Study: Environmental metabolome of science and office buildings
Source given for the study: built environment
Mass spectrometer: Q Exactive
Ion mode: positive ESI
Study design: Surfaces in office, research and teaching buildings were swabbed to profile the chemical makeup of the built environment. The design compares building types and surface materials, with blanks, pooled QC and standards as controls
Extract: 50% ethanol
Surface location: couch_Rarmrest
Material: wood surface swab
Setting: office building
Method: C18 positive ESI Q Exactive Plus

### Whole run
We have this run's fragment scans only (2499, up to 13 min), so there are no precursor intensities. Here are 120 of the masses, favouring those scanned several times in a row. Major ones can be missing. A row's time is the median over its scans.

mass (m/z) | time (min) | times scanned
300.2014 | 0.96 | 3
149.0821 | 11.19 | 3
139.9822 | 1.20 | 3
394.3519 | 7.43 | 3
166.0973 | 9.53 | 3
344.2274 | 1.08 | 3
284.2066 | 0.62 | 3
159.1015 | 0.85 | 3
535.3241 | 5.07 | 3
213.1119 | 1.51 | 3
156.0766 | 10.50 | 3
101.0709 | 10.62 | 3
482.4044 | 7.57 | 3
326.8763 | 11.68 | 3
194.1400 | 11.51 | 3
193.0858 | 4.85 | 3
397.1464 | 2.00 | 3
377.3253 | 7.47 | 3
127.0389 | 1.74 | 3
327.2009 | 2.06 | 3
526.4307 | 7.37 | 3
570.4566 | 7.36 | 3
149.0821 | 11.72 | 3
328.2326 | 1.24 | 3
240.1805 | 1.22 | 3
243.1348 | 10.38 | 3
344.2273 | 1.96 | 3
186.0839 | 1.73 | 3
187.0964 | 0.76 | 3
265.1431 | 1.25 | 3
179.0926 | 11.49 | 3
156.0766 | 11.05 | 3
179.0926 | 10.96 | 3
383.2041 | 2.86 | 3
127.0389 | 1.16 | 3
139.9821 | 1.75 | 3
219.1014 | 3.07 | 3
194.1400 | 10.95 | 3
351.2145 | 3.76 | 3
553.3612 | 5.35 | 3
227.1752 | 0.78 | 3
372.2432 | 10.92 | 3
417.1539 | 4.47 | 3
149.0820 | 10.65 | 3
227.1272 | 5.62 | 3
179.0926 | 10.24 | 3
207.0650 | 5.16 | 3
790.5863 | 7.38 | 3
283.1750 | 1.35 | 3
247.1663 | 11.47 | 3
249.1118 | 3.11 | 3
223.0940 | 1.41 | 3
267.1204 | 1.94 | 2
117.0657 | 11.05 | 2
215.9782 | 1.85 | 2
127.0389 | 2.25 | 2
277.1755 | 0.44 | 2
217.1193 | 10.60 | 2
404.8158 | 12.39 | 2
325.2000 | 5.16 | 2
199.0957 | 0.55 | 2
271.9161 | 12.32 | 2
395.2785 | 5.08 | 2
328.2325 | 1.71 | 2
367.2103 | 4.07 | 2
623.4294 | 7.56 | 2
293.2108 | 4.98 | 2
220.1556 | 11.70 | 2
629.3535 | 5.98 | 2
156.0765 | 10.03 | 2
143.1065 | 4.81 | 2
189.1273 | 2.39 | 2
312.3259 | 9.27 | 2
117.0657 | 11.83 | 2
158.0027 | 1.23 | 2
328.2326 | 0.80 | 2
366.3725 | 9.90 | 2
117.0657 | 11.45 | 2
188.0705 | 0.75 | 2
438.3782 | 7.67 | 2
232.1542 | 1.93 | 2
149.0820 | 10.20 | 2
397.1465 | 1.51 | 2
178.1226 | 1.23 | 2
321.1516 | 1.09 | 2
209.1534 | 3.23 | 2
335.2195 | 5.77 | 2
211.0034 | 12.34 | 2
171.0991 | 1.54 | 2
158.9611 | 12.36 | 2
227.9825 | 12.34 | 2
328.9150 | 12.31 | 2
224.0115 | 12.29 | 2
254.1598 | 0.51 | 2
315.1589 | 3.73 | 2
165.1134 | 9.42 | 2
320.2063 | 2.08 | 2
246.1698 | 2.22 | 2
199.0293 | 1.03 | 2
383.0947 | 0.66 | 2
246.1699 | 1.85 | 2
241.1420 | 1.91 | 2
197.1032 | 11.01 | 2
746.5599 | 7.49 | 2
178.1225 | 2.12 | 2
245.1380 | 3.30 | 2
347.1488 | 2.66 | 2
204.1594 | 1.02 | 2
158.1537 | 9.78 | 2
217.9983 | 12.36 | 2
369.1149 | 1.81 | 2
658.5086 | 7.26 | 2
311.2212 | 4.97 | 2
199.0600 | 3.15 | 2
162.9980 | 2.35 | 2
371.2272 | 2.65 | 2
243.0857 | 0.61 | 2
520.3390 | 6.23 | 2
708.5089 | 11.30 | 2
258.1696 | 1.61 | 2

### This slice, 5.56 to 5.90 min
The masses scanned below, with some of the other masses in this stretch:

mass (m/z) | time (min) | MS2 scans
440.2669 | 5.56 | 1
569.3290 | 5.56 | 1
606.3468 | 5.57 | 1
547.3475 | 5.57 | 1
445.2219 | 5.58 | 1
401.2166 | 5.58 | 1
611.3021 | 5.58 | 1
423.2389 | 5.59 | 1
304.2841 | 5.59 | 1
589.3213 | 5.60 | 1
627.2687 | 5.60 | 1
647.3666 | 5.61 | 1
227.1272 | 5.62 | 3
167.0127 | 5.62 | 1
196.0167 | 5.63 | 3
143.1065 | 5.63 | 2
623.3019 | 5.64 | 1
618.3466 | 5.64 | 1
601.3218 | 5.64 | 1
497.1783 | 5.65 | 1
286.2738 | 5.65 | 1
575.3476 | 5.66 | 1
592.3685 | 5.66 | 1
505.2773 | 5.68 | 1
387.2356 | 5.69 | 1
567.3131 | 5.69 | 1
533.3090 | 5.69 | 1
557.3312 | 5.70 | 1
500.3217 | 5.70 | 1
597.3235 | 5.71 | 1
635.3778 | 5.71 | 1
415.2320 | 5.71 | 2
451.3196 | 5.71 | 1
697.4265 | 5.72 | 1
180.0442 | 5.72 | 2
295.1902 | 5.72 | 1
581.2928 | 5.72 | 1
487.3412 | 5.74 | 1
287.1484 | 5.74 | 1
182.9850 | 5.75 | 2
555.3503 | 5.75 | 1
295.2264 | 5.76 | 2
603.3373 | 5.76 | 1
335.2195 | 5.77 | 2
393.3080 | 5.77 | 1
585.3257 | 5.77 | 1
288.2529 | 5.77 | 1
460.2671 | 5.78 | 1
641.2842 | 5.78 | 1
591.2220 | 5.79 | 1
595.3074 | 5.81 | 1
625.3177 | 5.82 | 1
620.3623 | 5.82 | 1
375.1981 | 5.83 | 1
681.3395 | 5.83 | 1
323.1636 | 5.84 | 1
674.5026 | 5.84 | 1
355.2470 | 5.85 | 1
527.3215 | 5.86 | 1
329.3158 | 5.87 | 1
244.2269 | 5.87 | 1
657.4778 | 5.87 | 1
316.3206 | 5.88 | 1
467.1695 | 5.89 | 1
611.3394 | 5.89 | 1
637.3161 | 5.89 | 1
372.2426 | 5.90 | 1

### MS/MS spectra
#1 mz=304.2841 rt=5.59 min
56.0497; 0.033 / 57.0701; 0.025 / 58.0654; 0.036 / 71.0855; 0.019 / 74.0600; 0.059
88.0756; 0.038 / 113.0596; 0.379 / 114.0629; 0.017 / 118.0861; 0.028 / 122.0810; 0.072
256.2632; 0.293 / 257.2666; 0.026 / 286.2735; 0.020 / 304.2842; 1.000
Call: Composition C17H38NO3+; not identified further.
Annotated peaks:
- m/z 56.0497 C3H6N+
- m/z 57.0701 C4H9+
- m/z 58.0654 C3H8N+
- m/z 71.0855 C5H11+
- m/z 74.0600 C3H8NO+
- m/z 88.0756 C4H10NO+
- m/z 113.0596 C6H9O2+
- m/z 118.0861 C5H12NO2+ loss of C12H26O
- m/z 122.0810 C4H12NO3+ loss of C13H26
- m/z 256.2632 C16H34NO+ loss of CH4O2
- m/z 286.2735 C17H36NO2+ loss of H2O
- m/z 304.2842 precursor

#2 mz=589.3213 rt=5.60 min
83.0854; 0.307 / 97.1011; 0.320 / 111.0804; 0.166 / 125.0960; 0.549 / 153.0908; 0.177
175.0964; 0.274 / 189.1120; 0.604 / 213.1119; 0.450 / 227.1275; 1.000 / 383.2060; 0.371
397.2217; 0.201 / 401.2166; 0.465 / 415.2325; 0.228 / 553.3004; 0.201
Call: Composition C29H49O12+; not identified further. Likely class: Glycerolipids.
Annotated peaks:
- m/z 83.0854 C6H11+
- m/z 97.1011 C7H13+
- m/z 111.0804 C7H11O+
- m/z 125.0960 C8H13O+
- m/z 153.0908 C9H13O2+
- m/z 175.0964 C8H15O4+
- m/z 189.1120 C9H17O4+
- m/z 213.1119 C11H17O4+
- m/z 227.1275 C12H19O4+
- m/z 383.2060 C20H31O7+
- m/z 397.2217 C21H33O7+ loss of C8H16O5
- m/z 401.2166 C20H33O8+ loss of C9H16O4
- m/z 415.2325 C21H35O8+ loss of C8H14O4
- m/z 553.3004 C29H45O10+ loss of 2 H2O

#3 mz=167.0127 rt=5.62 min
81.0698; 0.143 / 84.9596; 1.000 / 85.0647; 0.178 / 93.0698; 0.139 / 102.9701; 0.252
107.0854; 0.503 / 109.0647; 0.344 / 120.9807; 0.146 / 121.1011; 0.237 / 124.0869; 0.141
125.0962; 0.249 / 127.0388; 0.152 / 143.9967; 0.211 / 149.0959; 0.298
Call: Reads as calcium adduct ion (CaC5H7N2O2+).

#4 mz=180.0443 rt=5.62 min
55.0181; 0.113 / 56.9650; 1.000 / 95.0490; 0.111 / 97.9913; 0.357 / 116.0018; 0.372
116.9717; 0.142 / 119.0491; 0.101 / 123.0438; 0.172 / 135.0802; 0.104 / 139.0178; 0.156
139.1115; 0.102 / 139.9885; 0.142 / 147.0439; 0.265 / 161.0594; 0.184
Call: Low-mass fragments fit 55.0181 C3H3O+.

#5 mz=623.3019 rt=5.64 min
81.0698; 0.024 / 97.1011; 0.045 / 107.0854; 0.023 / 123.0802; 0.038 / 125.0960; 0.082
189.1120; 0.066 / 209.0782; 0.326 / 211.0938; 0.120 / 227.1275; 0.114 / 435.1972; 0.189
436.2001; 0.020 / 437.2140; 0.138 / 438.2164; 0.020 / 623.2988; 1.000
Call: Low-mass fragments fit 125.0960 C8H13O+, 123.0802 C8H11O+, 107.0854 C8H11+, 97.1011 C7H13+, 81.0698 C6H9+.

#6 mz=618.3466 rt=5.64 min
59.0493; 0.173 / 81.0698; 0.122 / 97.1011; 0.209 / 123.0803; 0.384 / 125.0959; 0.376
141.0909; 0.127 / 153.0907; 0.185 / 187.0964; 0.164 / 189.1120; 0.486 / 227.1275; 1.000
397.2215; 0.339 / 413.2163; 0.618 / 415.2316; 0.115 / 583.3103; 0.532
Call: Best ion formula, uncertain: C30H52NO12+. This ion alone may not settle the call.
Annotated peaks:
- m/z 59.0493 C3H7O+
- m/z 81.0698 C6H9+
- m/z 97.1011 C7H13+
- m/z 123.0803 C8H11O+
- m/z 125.0959 C8H13O+
- m/z 141.0909 C8H13O2+
- m/z 153.0907 C9H13O2+
- m/z 187.0964 C9H15O4+
- m/z 189.1120 C9H17O4+
- m/z 227.1275 C12H19O4+
- m/z 397.2215 C21H33O7+
- m/z 413.2163 C21H33O8+
- m/z 415.2316 C21H35O8+
- m/z 583.3103 C30H47O11+ loss of H2O + NH3

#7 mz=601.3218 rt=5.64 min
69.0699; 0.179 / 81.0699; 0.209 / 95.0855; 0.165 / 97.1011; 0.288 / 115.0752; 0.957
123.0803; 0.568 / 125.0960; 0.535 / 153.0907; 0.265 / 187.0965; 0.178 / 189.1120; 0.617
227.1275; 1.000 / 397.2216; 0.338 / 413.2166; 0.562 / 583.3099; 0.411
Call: Ion C30H49O12+, likely [M+H]+ of C30H48O12; structure open.
Annotated peaks:
- m/z 69.0699 C5H9+
- m/z 81.0699 C6H9+
- m/z 95.0855 C7H11+
- m/z 97.1011 C7H13+
- m/z 115.0752 C6H11O2+
- m/z 123.0803 C8H11O+
- m/z 125.0960 C8H13O+
- m/z 153.0907 C9H13O2+
- m/z 187.0965 C9H15O4+
- m/z 189.1120 C9H17O4+
- m/z 227.1275 C12H19O4+
- m/z 397.2216 C21H33O7+
- m/z 413.2166 C21H33O8+ loss of C9H16O4
- m/z 583.3099 C30H47O11+ loss of H2O

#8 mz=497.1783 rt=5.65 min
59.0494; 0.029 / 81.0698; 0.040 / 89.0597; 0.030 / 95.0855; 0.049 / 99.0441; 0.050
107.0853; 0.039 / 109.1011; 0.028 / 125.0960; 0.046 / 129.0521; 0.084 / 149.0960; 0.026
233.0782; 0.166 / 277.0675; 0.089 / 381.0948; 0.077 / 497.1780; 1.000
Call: Best ion formula, uncertain: C25H30NaO9+. This scan alone may not settle the call.
Annotated peaks:
- m/z 59.0494 C3H7O+
- m/z 81.0698 C6H9+
- m/z 89.0597 C4H9O2+
- m/z 95.0855 C7H11+
- m/z 99.0441 C5H7O2+
- m/z 107.0853 C8H11+
- m/z 109.1011 C8H13+
- m/z 125.0960 C8H13O+
- m/z 129.0521 C4H10NaO3+
- m/z 149.0960 C10H13O+
- m/z 233.0782 C11H14NaO4+
- m/z 277.0675 C12H14NaO6+
- m/z 381.0948 C19H18NaO7+ loss of C6H12O2
- m/z 497.1780 precursor

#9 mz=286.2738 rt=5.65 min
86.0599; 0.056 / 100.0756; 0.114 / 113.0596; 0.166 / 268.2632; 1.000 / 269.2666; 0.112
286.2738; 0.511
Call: Ion C17H36NO2+, likely [M+H]+ of C17H35NO2; structure open.
Annotated peaks:
- m/z 86.0599 C4H8NO+
- m/z 100.0756 C5H10NO+ loss of C12H26O
- m/z 113.0596 C6H9O2+
- m/z 268.2632 C17H34NO+ loss of H2O
- m/z 286.2738 precursor

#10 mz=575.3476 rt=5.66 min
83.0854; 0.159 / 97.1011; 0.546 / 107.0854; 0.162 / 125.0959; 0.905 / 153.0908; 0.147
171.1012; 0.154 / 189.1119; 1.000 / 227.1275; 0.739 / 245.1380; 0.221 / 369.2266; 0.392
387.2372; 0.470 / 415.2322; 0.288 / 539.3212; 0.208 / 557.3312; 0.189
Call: Low-mass fragments fit 171.1012 C9H15O3+, 125.0959 C8H13O+, 107.0854 C8H11+, 97.1011 C7H13+, 83.0854 C6H11+.

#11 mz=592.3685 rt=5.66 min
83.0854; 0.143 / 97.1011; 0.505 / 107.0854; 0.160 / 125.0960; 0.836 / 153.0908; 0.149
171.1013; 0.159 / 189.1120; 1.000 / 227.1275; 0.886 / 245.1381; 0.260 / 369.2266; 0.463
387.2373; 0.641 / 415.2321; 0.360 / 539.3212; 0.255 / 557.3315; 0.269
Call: Ion C29H54NO11+, likely [M+NH4]+ of C29H50O11; structure open.
Annotated peaks:
- m/z 83.0854 C6H11+
- m/z 97.1011 C7H13+
- m/z 107.0854 C8H11+
- m/z 125.0960 C8H13O+
- m/z 153.0908 C9H13O2+
- m/z 171.1013 C9H15O3+
- m/z 189.1120 C9H17O4+
- m/z 227.1275 C12H19O4+
- m/z 245.1381 C12H21O5+
- m/z 369.2266 C20H33O6+
- m/z 387.2373 C20H35O7+
- m/z 415.2321 C21H35O8+ loss of C8H19NO3
- m/z 539.3212 C29H47O9+ loss of 2 H2O + NH3
- m/z 557.3315 C29H49O10+ loss of H2O + NH3

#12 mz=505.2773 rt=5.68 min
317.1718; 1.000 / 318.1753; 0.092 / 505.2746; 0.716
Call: Ion C26H42NaO8+, likely [M+Na]+ of C26H42O8; structure open.
Annotated peaks:
- m/z 317.1718 C17H26NaO4+ loss of C9H16O4
- m/z 505.2746 precursor

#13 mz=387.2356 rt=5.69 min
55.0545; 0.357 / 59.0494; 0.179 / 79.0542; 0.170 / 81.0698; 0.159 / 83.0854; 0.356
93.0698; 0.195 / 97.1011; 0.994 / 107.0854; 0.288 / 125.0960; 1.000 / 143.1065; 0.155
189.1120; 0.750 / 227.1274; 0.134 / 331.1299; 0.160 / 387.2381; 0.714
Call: Composition C20H35O7+; not identified further.
Annotated peaks:
- m/z 55.0545 C4H7+
- m/z 59.0494 C3H7O+
- m/z 79.0542 C6H7+
- m/z 81.0698 C6H9+
- m/z 83.0854 C6H11+
- m/z 93.0698 C7H9+
- m/z 97.1011 C7H13+
- m/z 107.0854 C8H11+
- m/z 125.0960 C8H13O+
- m/z 143.1065 C8H15O2+
- m/z 189.1120 C9H17O4+ loss of C11H18O3
- m/z 227.1274 C12H19O4+ loss of C8H16O3
- m/z 387.2381 precursor

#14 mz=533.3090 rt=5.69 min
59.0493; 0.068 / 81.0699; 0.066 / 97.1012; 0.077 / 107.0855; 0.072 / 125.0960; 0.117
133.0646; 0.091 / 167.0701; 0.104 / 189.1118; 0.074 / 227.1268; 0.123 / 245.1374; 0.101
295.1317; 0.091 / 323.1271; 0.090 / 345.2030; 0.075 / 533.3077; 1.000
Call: Best ion formula, uncertain: C28H46NaO8+. This scan alone may not settle the call.
Annotated peaks:
- m/z 59.0493 C3H7O+
- m/z 81.0699 C6H9+
- m/z 97.1012 C7H13+
- m/z 107.0855 C8H11+
- m/z 125.0960 C8H13O+
- m/z 133.0646 C9H9O+
- m/z 167.0701 C9H11O3+
- m/z 189.1118 C9H17O4+
- m/z 227.1268 C12H19O4+
- m/z 245.1374 C12H21O5+
- m/z 345.2030 C19H30NaO4+ loss of C9H16O4
- m/z 533.3077 precursor

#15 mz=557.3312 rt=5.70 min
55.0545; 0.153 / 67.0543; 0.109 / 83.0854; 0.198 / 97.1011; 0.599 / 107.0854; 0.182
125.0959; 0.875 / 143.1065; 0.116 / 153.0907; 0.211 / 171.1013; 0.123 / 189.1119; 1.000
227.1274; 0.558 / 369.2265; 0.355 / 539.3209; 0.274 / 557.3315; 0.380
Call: Elutes with scan 11, and the two masses fit one molecule, C29H50O11, as [M+NH4]+ there and [M+H-H2O]+ here. That would make the ion C29H49O10+.
Annotated peaks:
- m/z 55.0545 C4H7+
- m/z 67.0543 C5H7+
- m/z 83.0854 C6H11+
- m/z 97.1011 C7H13+
- m/z 107.0854 C8H11+
- m/z 125.0959 C8H13O+
- m/z 143.1065 C8H15O2+
- m/z 153.0907 C9H13O2+
- m/z 171.1013 C9H15O3+
- m/z 189.1119 C9H17O4+
- m/z 227.1274 C12H19O4+
- m/z 369.2265 C20H33O6+ loss of C9H16O4
- m/z 539.3209 C29H47O9+ loss of H2O
- m/z 557.3315 precursor

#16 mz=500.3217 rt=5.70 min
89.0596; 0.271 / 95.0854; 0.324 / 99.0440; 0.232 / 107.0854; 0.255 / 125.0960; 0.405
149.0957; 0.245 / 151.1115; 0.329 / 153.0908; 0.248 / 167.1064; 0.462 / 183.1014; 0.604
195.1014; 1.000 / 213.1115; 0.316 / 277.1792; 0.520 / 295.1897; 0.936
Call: Elutes with scan 12, and together they fit one molecule, C26H42O8, as [M+Na]+ there and [M+NH4]+ here. So this ion is probably C26H46NO8+.
Annotated peaks:
- m/z 89.0596 C4H9O2+
- m/z 95.0854 C7H11+
- m/z 99.0440 C5H7O2+
- m/z 107.0854 C8H11+
- m/z 125.0960 C8H13O+
- m/z 149.0957 C10H13O+
- m/z 151.1115 C10H15O+
- m/z 153.0908 C9H13O2+
- m/z 167.1064 C10H15O2+
- m/z 183.1014 C10H15O3+
- m/z 195.1014 C11H15O3+
- m/z 213.1115 C11H17O4+
- m/z 277.1792 C17H25O3+
- m/z 295.1897 C17H27O4+

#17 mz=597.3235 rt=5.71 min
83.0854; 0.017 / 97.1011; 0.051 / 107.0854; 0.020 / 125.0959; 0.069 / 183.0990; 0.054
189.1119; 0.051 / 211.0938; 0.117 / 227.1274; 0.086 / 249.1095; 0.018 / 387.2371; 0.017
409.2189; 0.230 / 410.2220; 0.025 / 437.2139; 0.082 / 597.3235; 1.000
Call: Appears at about the same time as scan 11, and together they fit one molecule, C29H50O11, as [M+NH4]+ there and [M+Na]+ here. That would make the ion C29H50NaO11+.
Annotated peaks:
- m/z 83.0854 C6H11+
- m/z 97.1011 C7H13+
- m/z 107.0854 C8H11+
- m/z 125.0959 C8H13O+
- m/z 183.0990 C8H16NaO3+
- m/z 189.1119 C9H17O4+
- m/z 211.0938 C9H16NaO4+
- m/z 227.1274 C12H19O4+
- m/z 249.1095 C12H18NaO4+
- m/z 387.2371 C20H35O7+
- m/z 409.2189 C20H34NaO7+ loss of C9H16O4
- m/z 437.2139 C21H34NaO8+ loss of C8H16O3
- m/z 597.3235 precursor

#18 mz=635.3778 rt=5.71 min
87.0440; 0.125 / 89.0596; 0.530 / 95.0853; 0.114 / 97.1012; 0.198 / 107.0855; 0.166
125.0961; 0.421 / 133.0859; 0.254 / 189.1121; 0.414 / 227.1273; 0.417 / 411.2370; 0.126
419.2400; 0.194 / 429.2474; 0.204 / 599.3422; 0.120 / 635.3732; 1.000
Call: Formula candidates: C35H55O10+, score 0.76. If C35H55O10+: fragment formulas: 429.2474 C22H37O8+, 411.2370 C22H35O7+, 227.1273 C12H19O4+, 189.1121 C9H17O4+, 125.0961 C8H13O+, 107.0855 C8H11+, 97.1012 C7H13+, 95.0853 C7H11+, 87.0440 C4H7O2+.

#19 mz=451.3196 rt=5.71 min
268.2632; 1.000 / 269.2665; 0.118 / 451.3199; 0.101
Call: Ion C22H47N2O5S+, likely [M+H]+ of C22H46N2O5S; structure open.
Chance of each structure for C22H46N2O5S [M+H]+:
- CCCCCCCCCCCCCC(=O)NCCC[N+](C)(C)CC(O)CS(=O)(=O)[O-] (0.49)
- something else (0.51)
Annotated peaks:
- m/z 268.2632 C17H34NO+ loss of C5H13NO4S
- m/z 451.3199 precursor

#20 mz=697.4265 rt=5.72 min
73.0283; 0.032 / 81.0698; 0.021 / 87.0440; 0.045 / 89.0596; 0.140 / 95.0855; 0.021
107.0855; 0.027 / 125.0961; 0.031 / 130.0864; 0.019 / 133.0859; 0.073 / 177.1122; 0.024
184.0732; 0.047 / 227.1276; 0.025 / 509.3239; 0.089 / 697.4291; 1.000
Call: Low-mass fragments fit 133.0859 C6H13O3+, 130.0864 C6H12NO2+, 125.0961 C8H13O+, 107.0855 C8H11+, 95.0855 C7H11+, 89.0596 C4H9O2+, 87.0440 C4H7O2+, 81.0698 C6H9+, 73.0283 C3H5O2+. Commonly read as 133.0859 (polyethylene glycol unit), 89.0596 (polyethylene glycol unit), though other structures fit.

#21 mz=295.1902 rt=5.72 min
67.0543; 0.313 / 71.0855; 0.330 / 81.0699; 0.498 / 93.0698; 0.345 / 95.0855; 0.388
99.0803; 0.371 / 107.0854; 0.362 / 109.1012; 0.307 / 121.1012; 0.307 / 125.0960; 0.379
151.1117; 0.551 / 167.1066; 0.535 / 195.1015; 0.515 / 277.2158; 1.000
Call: Composition C17H27O4+; not identified further.
Annotated peaks:
- m/z 67.0543 C5H7+
- m/z 71.0855 C5H11+
- m/z 81.0699 C6H9+
- m/z 93.0698 C7H9+
- m/z 95.0855 C7H11+
- m/z 99.0803 C6H11O+ loss of C11H16O3
- m/z 107.0854 C8H11+ loss of C9H16O4
- m/z 109.1012 C8H13+ loss of C9H14O4
- m/z 121.1012 C9H13+ loss of C8H14O4
- m/z 125.0960 C8H13O+ loss of C9H14O3
- m/z 151.1117 C10H15O+ loss of C7H12O3
- m/z 167.1066 C10H15O2+ loss of C7H12O2
- m/z 195.1015 C11H15O3+ loss of C6H12O

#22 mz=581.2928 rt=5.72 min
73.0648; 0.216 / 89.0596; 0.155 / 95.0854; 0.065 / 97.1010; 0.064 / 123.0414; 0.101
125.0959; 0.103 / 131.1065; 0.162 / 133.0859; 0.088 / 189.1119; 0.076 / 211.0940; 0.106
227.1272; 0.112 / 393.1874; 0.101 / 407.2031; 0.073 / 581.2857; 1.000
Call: Low-mass fragments fit 133.0859 C6H13O3+, 131.1065 C7H15O2+, 125.0959 C8H13O+, 97.1010 C7H13+, 95.0854 C7H11+, 89.0596 C4H9O2+, 73.0648 C4H9O+. Commonly read as 133.0859 (polyethylene glycol unit), 89.0596 (polyethylene glycol unit), though other structures fit. Formula candidates: C28H46NaO11+, score 0.32.

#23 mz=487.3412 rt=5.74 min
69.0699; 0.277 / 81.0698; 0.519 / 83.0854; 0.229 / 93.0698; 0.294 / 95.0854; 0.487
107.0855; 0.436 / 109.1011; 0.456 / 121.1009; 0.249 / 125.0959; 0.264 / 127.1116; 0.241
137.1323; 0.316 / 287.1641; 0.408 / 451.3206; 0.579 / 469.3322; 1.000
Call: Composition C30H47O5+; not identified further.
Annotated peaks:
- m/z 69.0699 C5H9+
- m/z 81.0698 C6H9+
- m/z 83.0854 C6H11+
- m/z 93.0698 C7H9+
- m/z 95.0854 C7H11+
- m/z 107.0855 C8H11+
- m/z 109.1011 C8H13+
- m/z 121.1009 C9H13+
- m/z 125.0959 C8H13O+
- m/z 127.1116 C8H15O+
- m/z 137.1323 C10H17+
- m/z 287.1641 C18H23O3+
- m/z 451.3206 C30H43O3+ loss of 2 H2O
- m/z 469.3322 C30H45O4+ loss of H2O

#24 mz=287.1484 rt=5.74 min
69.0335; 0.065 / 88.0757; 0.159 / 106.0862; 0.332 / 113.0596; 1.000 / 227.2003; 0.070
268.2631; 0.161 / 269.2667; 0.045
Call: Tentatively C=C(C)C(=O)OCCOCCOCCOC(=O)C(=C)C (C14H22O6, [M+H]+).
Chance of each structure for C14H22O6 [M+H]+:
- C=C(C)C(=O)OCCOCCOCCOC(=O)C(=C)C (0.63)
- something else (0.37)
Annotated peaks:
- m/z 69.0335 C4H5O+
- m/z 113.0596 C6H9O2+ loss of C8H14O4

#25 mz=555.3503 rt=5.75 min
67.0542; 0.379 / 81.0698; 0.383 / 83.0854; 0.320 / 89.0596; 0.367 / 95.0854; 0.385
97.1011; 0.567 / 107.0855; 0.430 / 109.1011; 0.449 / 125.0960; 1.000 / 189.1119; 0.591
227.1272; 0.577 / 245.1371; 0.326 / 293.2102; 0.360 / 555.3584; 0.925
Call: Low-mass fragments fit 125.0960 C8H13O+, 109.1011 C8H13+, 107.0855 C8H11+, 97.1011 C7H13+, 95.0854 C7H11+, 89.0596 C4H9O2+, 83.0854 C6H11+, 81.0698 C6H9+, 67.0542 C5H7+. Commonly read as 89.0596 (polyethylene glycol unit), though other structures fit. Formula candidates: C30H51O9+, score 0.25; C28H52NaO9+, score 0.09.

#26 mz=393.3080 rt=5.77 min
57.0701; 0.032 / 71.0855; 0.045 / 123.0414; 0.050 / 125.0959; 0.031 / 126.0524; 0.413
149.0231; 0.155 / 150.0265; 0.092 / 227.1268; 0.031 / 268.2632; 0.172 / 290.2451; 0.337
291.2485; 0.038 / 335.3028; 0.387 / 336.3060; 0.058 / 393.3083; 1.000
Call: [M+Na]+ of C21H42N2O3; a weak lead is Myristamidopropyl betaine, CCCCCCCCCCCCCC(=O)NCCC[N+](C)(C)CC(=O)[O-] or something close to it.
Annotated peaks:
- m/z 57.0701 C4H9+
- m/z 71.0855 C5H11+
- m/z 123.0414 C5H8NaO2+
- m/z 125.0959 C8H13O+
- m/z 126.0524 C4H9NNaO2+
- m/z 268.2632 C17H34NO+ loss of C4H8NNaO2
- m/z 290.2451 C17H33NNaO+ loss of C4H9NO2
- m/z 335.3028 C19H40N2NaO+ loss of C2H2O2
- m/z 393.3083 precursor

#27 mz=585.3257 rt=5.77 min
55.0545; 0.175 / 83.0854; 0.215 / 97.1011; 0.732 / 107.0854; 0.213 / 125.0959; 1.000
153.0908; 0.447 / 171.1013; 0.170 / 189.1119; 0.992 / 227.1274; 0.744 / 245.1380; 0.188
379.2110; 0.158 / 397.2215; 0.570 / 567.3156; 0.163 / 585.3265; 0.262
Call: Best ion formula, uncertain: C30H49O11+.
Annotated peaks:
- m/z 55.0545 C4H7+
- m/z 83.0854 C6H11+
- m/z 97.1011 C7H13+
- m/z 107.0854 C8H11+
- m/z 125.0959 C8H13O+
- m/z 153.0908 C9H13O2+
- m/z 171.1013 C9H15O3+
- m/z 189.1119 C9H17O4+
- m/z 227.1274 C12H19O4+
- m/z 245.1380 C12H21O5+
- m/z 379.2110 C21H31O6+
- m/z 397.2215 C21H33O7+ loss of C9H16O4
- m/z 567.3156 C30H47O10+ loss of H2O
- m/z 585.3265 precursor

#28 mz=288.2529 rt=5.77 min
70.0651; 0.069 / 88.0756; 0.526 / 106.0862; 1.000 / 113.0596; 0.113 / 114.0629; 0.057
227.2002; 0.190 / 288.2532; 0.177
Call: C16H33NO3, seen as [M+H]+. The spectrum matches Lauryl diethanolamide, C(CCCCCCCC)CCC(=O)N(CCO)CCO (MSI level 2). Chain, branch and double-bond positions are not determined.
Annotated peaks:
- m/z 70.0651 C4H8N+
- m/z 88.0756 C4H10NO+
- m/z 106.0862 C4H12NO2+ loss of C12H22O
- m/z 227.2002 C14H27O2+ loss of C2H7NO
- m/z 288.2532 precursor

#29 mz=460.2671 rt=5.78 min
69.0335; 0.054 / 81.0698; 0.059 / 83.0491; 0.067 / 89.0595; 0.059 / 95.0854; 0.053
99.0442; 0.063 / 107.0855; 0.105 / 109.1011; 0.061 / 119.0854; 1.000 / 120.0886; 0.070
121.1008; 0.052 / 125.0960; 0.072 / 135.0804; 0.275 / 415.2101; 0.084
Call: Best ion formula, uncertain: C25H35N5NaO2+.
Annotated peaks:
- m/z 69.0335 C4H5O+
- m/z 81.0698 C6H9+
- m/z 83.0491 C5H7O+
- m/z 95.0854 C7H11+
- m/z 99.0442 C5H7O2+
- m/z 107.0855 C8H11+
- m/z 109.1011 C8H13+
- m/z 119.0854 C9H11+
- m/z 121.1008 C9H13+
- m/z 125.0960 C8H13O+
- m/z 135.0804 C9H11O+
- m/z 415.2101 C23H28N4NaO2+ loss of C2H7N

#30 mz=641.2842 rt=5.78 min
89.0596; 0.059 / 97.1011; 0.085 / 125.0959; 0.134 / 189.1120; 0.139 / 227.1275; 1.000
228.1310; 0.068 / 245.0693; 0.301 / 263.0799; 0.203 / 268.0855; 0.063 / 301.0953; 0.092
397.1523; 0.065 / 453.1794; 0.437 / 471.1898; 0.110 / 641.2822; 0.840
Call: Low-mass fragments fit 125.0959 C8H13O+, 97.1011 C7H13+, 89.0596 C4H9O2+. Formula candidates: C29H45N4O10S+, score 0.09.

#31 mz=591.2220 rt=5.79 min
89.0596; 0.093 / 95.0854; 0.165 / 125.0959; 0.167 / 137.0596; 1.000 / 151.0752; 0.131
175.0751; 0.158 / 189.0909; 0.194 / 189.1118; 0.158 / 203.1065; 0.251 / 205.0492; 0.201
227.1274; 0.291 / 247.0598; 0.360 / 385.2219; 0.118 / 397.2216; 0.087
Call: Formula candidates: C33H35O10+, score 0.69. Top candidate: [M+H]+ of C33H34O10. If C33H35O10+: fragment formulas: 247.0598 C13H11O5+, 227.1274 C12H19O4+, 205.0492 C11H9O4+, 203.1065 C13H15O2+, 189.1118 C9H17O4+, 189.0909 C12H13O2+, 175.0751 C11H11O2+, 151.0752 C9H11O2+, 137.0596 C8H9O2+, 125.0959 C8H13O+, 95.0854 C7H11+, 89.0596 C4H9O2+.

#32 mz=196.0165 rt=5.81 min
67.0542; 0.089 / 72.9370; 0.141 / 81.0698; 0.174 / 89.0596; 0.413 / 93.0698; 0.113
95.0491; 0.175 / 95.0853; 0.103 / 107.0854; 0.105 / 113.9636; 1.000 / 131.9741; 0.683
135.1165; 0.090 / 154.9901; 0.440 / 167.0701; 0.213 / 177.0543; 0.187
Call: Reads as iron adduct ion (FeC6H10N3O+).

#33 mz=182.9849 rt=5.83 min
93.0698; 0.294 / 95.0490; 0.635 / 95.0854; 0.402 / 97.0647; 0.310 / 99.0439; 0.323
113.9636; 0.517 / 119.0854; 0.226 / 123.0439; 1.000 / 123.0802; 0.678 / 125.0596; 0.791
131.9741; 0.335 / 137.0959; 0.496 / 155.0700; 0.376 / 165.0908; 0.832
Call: Reads as iron adduct ion (FeC5H7N2O2+). This scan alone may not settle the call.

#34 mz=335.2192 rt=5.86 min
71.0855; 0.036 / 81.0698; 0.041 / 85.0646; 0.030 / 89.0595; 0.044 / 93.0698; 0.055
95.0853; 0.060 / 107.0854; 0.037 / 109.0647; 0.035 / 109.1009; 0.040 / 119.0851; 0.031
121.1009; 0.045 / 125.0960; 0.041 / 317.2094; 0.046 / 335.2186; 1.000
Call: Best ion formula, uncertain: C18H32NaO4+.
Annotated peaks:
- m/z 71.0855 C5H11+
- m/z 81.0698 C6H9+
- m/z 85.0646 C5H9O+
- m/z 93.0698 C7H9+
- m/z 95.0853 C7H11+
- m/z 107.0854 C8H11+
- m/z 109.0647 C7H9O+
- m/z 109.1009 C8H13+
- m/z 119.0851 C9H11+
- m/z 121.1009 C9H13+
- m/z 125.0960 C8H13O+
- m/z 317.2094 C18H30NaO3+ loss of H2O
- m/z 335.2186 precursor

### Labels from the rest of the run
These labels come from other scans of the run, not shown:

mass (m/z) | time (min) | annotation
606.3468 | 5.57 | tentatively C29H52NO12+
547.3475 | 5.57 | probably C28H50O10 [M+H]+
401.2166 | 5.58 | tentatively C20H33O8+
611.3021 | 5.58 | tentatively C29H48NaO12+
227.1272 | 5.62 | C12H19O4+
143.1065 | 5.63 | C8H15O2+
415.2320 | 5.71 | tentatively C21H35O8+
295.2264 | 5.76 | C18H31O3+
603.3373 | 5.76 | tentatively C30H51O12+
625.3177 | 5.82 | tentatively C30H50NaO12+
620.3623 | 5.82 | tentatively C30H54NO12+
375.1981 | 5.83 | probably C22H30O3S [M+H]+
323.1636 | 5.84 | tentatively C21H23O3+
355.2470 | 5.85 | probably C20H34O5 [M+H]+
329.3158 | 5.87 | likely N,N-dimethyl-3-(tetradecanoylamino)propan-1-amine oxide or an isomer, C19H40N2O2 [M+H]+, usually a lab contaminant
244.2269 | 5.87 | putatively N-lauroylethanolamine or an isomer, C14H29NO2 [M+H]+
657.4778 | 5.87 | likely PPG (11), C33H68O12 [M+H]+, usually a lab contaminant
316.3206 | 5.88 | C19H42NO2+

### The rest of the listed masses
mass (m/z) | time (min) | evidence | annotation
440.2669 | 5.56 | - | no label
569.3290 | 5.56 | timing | probably [M+Na]+ of the molecule that gives 547.3475 (C28H50O10)
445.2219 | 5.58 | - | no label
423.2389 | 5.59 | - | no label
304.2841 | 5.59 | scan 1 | C17H38NO3+
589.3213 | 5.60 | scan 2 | C29H49O12+
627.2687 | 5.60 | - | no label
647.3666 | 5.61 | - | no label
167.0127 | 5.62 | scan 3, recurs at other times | probably a calcium adduct ion (perhaps background, or a peak's tail)
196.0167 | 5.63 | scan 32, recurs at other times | probably an iron adduct ion (perhaps background, or a peak's tail)
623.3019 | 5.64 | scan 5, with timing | probably [M+Na]+ of the molecule that gives 601.3218 (C30H48O12)
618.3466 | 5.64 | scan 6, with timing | probably [M+NH4]+ of the molecule that gives 601.3218 (C30H48O12)
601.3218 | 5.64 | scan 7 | probably C30H48O12 [M+H]+
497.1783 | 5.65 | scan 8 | tentatively C25H30NaO9+
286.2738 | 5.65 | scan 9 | probably C17H35NO2 [M+H]+
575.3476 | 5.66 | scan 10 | no label
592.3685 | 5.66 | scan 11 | probably C29H50O11 [M+NH4]+
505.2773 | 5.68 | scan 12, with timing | probably [M+Na]+ of the molecule that gives 500.3217 (C26H42O8)
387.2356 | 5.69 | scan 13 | C20H35O7+
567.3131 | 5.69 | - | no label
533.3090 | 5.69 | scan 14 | tentatively C28H46NaO8+
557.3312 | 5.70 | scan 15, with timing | probably [M+H-H2O]+ of the molecule that gives 592.3685 (C29H50O11)
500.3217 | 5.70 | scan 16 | probably C26H42O8 [M+NH4]+
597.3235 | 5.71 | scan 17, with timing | probably [M+Na]+ of the molecule that gives 592.3685 (C29H50O11)
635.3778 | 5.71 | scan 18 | no label
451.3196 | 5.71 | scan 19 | probably C22H46N2O5S [M+H]+
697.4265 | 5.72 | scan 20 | no label
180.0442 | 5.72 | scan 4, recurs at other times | no label (perhaps background, or a peak's tail)
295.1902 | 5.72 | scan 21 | C17H27O4+
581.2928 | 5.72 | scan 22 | no label
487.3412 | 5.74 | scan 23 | C30H47O5+
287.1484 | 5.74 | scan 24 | tentatively C=C(C)C(=O)OCCOCCOCCOC(=O)C(=C)C, C14H22O6 [M+H]+, usually a lab contaminant
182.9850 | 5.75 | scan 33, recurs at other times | probably an iron adduct ion (perhaps background, or a peak's tail)
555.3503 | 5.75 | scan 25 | no label
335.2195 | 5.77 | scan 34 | tentatively C18H32NaO4+
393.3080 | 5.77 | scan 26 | tentatively Myristamidopropyl betaine or an isomer, C21H42N2O3 [M+Na]+, usually a lab contaminant
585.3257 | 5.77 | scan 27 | tentatively C30H49O11+
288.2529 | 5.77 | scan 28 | putatively Lauryl diethanolamide or an isomer, C16H33NO3 [M+H]+, usually a lab contaminant
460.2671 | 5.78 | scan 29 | tentatively C25H35N5NaO2+
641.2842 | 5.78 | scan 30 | no label
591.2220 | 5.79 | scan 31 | no label
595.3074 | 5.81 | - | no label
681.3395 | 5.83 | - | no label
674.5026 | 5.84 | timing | probably [M+NH4]+ of the molecule that gives 657.4778 (likely PPG (11)), usually a lab contaminant
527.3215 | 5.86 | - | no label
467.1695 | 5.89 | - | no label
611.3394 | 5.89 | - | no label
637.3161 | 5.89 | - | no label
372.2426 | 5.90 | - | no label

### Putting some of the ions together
- At 5.57 min, 2 masses probably come from one molecule, C28H50O10: 547.3475 [M+H]+ and 569.3290 [M+Na]+.
- At 5.64 min, 3 masses probably come from one molecule, C30H48O12: 601.3218 [M+H]+, 623.3019 [M+Na]+ and 618.3466 [M+NH4]+.
- At 5.66 min, 3 masses probably come from one molecule, C29H50O11: 592.3685 [M+NH4]+, 597.3235 [M+Na]+ and 557.3312 [M+H-H2O]+.
- At 5.70 min, 2 masses probably come from one molecule, C26H42O8: 500.3217 [M+NH4]+ and 505.2773 [M+Na]+.
- At 5.87 min, 2 masses probably come from one molecule, likely PPG (11) (C33H68O12), usually a lab contaminant: 657.4778 [M+H]+ and 674.5026 [M+NH4]+.